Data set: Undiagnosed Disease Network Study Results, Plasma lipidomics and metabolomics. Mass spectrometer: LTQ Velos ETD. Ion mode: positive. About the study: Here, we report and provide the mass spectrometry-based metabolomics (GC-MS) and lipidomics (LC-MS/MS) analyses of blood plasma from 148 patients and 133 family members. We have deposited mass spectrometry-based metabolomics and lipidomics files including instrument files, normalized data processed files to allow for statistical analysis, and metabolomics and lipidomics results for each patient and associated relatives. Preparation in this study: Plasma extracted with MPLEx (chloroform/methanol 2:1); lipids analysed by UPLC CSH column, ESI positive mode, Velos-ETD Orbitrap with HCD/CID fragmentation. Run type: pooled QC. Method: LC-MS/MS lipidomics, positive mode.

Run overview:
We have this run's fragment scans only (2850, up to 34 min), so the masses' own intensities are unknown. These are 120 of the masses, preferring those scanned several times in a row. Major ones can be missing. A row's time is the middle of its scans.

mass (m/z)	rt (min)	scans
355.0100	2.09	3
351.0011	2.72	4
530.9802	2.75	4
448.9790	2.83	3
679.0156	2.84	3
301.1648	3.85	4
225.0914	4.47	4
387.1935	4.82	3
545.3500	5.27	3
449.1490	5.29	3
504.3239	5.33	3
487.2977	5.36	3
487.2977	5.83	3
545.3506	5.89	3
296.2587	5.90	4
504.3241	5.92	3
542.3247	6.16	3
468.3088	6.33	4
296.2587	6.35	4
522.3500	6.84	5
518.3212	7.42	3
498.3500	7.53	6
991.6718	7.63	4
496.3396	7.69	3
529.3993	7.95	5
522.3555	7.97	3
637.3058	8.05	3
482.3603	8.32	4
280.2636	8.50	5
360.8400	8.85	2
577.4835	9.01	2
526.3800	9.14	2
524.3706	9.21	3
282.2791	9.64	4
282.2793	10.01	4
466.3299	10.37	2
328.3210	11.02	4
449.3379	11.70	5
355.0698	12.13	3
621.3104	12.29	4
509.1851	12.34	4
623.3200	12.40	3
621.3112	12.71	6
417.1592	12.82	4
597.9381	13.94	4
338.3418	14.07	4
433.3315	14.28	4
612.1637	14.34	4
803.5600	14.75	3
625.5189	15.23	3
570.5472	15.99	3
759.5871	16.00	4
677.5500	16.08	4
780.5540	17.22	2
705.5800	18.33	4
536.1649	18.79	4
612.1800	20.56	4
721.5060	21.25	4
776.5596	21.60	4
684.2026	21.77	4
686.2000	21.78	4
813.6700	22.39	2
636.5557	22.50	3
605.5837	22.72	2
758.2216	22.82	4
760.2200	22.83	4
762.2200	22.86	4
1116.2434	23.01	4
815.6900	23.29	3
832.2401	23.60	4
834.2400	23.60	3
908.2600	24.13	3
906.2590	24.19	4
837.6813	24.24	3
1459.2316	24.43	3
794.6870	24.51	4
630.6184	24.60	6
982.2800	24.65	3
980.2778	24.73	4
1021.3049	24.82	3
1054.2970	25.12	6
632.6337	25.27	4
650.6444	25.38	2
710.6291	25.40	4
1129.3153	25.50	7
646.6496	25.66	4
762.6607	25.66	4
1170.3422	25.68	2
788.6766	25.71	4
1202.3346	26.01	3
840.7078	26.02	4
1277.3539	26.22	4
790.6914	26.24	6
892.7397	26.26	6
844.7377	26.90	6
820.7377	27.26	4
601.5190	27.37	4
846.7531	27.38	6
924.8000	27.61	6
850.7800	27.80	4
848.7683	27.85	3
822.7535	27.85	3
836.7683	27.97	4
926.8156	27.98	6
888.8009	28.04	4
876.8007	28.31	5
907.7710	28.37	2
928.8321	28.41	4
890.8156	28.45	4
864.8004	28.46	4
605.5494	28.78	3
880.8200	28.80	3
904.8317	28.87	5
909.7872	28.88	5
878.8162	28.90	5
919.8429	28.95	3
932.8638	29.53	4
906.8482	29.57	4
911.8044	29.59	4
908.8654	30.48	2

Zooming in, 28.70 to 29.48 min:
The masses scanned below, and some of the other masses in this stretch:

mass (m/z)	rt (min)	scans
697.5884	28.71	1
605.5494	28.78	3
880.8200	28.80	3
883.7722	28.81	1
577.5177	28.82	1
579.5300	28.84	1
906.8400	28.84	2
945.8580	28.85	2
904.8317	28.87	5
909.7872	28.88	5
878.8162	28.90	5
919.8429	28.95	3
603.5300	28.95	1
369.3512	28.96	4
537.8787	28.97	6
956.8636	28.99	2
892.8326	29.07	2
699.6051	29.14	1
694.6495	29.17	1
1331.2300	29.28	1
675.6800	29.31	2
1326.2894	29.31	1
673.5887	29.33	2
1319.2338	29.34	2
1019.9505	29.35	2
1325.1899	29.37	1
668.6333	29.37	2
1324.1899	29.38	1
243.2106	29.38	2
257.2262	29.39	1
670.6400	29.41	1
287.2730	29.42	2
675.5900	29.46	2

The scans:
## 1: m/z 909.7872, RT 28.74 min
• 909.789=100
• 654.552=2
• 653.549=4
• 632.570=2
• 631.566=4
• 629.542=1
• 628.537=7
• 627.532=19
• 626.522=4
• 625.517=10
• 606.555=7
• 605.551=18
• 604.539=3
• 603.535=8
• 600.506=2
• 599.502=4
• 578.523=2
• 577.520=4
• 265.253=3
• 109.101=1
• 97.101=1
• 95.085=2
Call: Fragment formulas: 653.549 C41H74NaO4+, 625.517 C39H70NaO4+, 603.535 C39H71O4+, 577.520 C37H69O4+. Likely formula C57H106O6 ([M+Na]+, ion C57H106NaO6+). Estimated probability 0.96. Likely class: Glycerolipids.

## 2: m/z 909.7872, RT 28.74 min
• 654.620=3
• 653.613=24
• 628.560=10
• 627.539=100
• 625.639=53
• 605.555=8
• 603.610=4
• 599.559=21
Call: Ion formula C57H106NaO6+; adduct and structure open. This scan alone may not settle the call.

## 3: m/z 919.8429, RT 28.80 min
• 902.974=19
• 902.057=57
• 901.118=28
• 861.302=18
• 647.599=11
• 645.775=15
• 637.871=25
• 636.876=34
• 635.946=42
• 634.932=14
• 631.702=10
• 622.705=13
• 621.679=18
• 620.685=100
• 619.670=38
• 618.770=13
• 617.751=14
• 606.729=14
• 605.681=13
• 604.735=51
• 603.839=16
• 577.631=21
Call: Ion formula probably C57H111N2O6+. This ion alone may not settle the call.

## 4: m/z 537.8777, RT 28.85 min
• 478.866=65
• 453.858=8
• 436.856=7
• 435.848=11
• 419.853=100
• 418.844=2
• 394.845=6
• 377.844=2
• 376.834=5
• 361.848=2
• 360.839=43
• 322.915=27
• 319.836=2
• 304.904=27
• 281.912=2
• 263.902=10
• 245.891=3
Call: Reads as inorganic or metal-containing ion. Estimated probability 0.80.

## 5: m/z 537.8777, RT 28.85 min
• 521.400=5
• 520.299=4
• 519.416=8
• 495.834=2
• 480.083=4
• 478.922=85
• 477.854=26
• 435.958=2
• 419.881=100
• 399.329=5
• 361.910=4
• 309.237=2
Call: Reads as inorganic or metal-containing ion. Estimated probability 0.80.

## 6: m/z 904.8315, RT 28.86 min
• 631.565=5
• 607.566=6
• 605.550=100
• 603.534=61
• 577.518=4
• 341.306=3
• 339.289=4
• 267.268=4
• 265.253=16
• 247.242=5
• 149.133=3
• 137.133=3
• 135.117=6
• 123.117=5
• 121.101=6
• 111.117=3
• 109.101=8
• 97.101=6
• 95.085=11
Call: Comes out with scan 1, and the two masses fit one molecule, C57H106O6, as [M+Na]+ there and [M+NH4]+ here. Peaks explained: 605.550 C39H73O4+, 603.534 C39H71O4+, 265.253 C18H33O+. triacylglycerol; TG 54:2; C57H106O6; [M+NH4]+.

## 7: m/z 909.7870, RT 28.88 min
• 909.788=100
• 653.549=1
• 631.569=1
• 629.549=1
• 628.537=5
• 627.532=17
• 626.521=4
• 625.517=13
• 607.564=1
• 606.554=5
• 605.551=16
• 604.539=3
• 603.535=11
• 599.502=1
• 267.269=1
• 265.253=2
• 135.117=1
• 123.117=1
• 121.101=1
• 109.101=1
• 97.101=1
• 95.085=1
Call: Elutes with scan 6, and together they fit one molecule, C57H106O6, as [M+NH4]+ there and [M+Na]+ here. So this ion is probably C57H106NaO6+.

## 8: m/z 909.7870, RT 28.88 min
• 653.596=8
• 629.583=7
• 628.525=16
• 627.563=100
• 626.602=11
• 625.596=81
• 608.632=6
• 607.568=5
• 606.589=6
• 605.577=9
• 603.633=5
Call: Comes out with scan 6, and the two masses fit one molecule, C57H106O6, as [M+NH4]+ there and [M+Na]+ here. That would make the ion C57H106NaO6+.

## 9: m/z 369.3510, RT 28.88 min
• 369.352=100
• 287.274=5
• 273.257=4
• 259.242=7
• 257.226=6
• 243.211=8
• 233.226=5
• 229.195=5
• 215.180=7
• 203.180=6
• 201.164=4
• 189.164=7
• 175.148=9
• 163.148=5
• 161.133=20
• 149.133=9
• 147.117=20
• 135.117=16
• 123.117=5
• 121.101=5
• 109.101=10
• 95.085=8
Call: Assigned ions: 161.133 C12H17+, 147.117 C11H15+. Ion formula C27H45+; adduct and structure open. Estimated probability 1.00. Likely class: Steroids and steroid derivatives.

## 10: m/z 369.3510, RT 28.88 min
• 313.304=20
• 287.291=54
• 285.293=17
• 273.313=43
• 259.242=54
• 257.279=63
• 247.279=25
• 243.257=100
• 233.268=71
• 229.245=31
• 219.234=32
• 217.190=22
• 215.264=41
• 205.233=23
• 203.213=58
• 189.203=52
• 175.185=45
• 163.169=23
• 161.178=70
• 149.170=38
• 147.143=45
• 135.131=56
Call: Ion formula probably C27H45+. This scan alone may not settle the call. Some main peaks are unassigned, so the spectrum may be mixed.

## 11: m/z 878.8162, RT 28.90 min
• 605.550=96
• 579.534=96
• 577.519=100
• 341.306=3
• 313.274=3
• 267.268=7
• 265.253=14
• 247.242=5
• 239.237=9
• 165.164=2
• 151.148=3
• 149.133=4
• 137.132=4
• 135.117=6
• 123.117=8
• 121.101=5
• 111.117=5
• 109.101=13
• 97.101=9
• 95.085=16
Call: Assigned product ions: 605.550 C39H73O4+, 579.534 C37H71O4+, 577.519 C37H69O4+, 265.253 C18H33O+, 109.101 C8H13+, 95.085 C7H11+. [M+NH4]+ of TG 52:1, C55H104O6 (rule-based lipid annotation).

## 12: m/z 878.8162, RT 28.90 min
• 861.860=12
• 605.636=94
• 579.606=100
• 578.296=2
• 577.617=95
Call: Ion formula C55H108NO6+; adduct and structure open. Estimated probability 0.97.

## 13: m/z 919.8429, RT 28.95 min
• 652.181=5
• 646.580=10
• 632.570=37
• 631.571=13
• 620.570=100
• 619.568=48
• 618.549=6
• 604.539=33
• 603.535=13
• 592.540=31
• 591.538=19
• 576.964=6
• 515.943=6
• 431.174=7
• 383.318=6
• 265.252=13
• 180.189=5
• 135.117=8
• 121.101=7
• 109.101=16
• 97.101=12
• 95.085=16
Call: Ion formula probably C57H111N2O6+. This ion alone may not settle the call. Estimated probability 0.66.

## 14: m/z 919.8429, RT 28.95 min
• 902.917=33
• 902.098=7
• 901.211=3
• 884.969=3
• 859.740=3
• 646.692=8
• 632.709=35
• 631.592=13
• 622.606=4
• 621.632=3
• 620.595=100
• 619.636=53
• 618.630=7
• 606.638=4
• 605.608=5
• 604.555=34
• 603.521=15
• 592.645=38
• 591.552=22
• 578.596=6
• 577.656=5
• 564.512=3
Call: Ion formula probably C57H111N2O6+. This ion alone may not settle the call. Estimated probability 0.77.

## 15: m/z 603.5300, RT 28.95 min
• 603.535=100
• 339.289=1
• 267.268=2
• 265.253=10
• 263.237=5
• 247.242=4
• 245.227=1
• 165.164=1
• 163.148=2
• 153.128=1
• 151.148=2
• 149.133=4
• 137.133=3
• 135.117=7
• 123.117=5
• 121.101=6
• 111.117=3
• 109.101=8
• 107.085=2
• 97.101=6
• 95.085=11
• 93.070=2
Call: By mass alone: 135.117 C10H15+, 121.101 C9H13+, 109.101 C8H13+, 97.101 C7H13+, 95.085 C7H11+. No confident formula. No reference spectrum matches.

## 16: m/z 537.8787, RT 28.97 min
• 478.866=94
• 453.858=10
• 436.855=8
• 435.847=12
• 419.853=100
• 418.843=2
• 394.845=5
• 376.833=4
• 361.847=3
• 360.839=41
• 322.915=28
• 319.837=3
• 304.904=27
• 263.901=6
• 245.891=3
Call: Reads as inorganic or metal-containing ion. Estimated probability 0.80.

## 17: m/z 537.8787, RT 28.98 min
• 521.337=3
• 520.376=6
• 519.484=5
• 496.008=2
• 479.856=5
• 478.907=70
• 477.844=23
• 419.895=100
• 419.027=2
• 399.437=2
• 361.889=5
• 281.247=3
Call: Reads as inorganic or metal-containing ion. Estimated probability 0.80.

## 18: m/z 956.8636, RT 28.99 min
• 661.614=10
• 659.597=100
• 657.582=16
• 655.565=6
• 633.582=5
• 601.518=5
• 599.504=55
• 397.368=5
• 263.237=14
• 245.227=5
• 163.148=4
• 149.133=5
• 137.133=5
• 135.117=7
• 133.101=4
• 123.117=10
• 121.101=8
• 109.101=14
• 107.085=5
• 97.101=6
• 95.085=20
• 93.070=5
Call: Fragment formulas: 659.597 C43H79O4+, 657.582 C43H77O4+, 599.504 C39H67O4+, 95.085 C7H11+. [M+NH4]+ of TG 58:4, C61H110O6 (rule-based lipid annotation). Only the total of carbons and double bonds is known.

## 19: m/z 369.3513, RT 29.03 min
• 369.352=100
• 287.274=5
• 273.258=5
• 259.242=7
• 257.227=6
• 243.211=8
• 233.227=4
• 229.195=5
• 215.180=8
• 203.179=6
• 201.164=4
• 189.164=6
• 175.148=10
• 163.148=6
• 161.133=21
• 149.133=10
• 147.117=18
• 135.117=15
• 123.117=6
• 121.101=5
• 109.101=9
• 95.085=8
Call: Fragments: 175.148 C13H19+, 161.133 C12H17+, 149.133 C11H17+, 147.117 C11H15+, 135.117 C10H15+, 109.101 C8H13+. Ion formula C27H45+; adduct and structure open. Estimated probability 1.00. Likely class: Steroids and steroid derivatives.

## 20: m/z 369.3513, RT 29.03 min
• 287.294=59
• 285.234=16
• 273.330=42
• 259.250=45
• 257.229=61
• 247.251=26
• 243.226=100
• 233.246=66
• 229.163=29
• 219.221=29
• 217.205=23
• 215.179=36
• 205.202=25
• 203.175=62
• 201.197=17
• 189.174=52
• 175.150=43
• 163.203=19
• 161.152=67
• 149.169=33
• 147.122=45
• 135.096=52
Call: Ion formula C27H45+; adduct and structure open. This scan alone may not settle the call. Some main peaks are unassigned, so the spectrum may be mixed.

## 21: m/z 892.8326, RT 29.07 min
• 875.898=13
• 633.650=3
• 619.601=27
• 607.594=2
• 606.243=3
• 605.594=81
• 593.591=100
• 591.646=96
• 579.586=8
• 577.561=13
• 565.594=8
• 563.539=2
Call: Ion formula probably C56H110NO6+. This scan alone may not settle the call.

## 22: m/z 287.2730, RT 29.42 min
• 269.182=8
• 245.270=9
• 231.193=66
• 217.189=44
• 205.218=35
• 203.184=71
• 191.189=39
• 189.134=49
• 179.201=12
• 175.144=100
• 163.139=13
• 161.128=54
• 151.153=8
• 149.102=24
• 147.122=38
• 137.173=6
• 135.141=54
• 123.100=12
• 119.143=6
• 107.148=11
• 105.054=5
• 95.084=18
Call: Ion formula C21H35+; adduct and structure open. This scan alone may not settle the call. Some main peaks are unassigned, so the spectrum may be mixed.

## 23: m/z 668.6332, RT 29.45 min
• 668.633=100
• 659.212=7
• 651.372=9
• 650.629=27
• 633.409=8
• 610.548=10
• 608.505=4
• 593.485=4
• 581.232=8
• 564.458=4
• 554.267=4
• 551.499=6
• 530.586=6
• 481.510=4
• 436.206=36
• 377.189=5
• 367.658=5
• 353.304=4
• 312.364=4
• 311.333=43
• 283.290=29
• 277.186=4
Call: Ion formula probably C45H82NO2+.

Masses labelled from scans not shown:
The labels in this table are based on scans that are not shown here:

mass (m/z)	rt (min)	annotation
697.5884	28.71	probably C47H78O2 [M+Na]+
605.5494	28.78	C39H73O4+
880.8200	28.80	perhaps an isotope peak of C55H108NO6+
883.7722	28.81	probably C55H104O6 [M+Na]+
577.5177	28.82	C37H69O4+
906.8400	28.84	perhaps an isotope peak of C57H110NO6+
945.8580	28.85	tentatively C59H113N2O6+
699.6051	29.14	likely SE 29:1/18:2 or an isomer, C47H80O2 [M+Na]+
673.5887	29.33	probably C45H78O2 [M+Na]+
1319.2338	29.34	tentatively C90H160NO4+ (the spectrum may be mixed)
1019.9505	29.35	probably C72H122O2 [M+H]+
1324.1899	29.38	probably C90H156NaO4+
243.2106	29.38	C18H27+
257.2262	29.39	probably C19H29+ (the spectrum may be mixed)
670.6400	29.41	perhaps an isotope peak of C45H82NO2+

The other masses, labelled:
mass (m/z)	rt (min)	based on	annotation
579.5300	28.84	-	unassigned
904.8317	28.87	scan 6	TG 54:2, C57H106O6 [M+NH4]+
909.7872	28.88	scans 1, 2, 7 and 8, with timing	probably [M+Na]+ of the molecule that gives 904.8317 (TG 54:2)
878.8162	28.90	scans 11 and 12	TG 52:1, C55H104O6 [M+NH4]+
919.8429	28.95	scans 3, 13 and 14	tentatively C57H111N2O6+
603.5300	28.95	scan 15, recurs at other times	unassigned (perhaps background, or a peak's tail)
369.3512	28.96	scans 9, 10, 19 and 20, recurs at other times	C27H45+ (perhaps background, or a peak's tail)
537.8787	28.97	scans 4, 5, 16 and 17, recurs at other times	probably an inorganic or metal-containing ion (perhaps background, or a peak's tail)
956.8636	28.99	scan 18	TG 58:4, C61H110O6 [M+NH4]+
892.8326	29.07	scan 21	tentatively C56H110NO6+
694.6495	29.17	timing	probably [M+NH4]+ of the molecule that gives 699.6051 (likely SE 29:1/18:2 or an isomer)
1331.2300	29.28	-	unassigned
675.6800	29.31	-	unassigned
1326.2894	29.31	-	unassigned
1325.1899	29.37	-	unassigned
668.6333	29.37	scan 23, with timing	probably [M+NH4]+ of the molecule that gives 673.5887 (C45H78O2)
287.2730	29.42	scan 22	probably C21H35+ (the spectrum may be mixed)
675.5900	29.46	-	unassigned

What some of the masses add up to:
- At 28.87 min, 2 masses probably come from one molecule, TG 54:2 (C57H106O6): 904.8317 [M+NH4]+ and 909.7872 [M+Na]+.
- At 29.14 min, 2 masses probably come from one molecule, likely SE 29:1/18:2 or an isomer (C47H80O2): 699.6051 [M+Na]+ and 694.6495 [M+NH4]+.
- At 29.33 min, 2 masses probably come from one molecule, C45H78O2: 673.5887 [M+Na]+ and 668.6333 [M+NH4]+.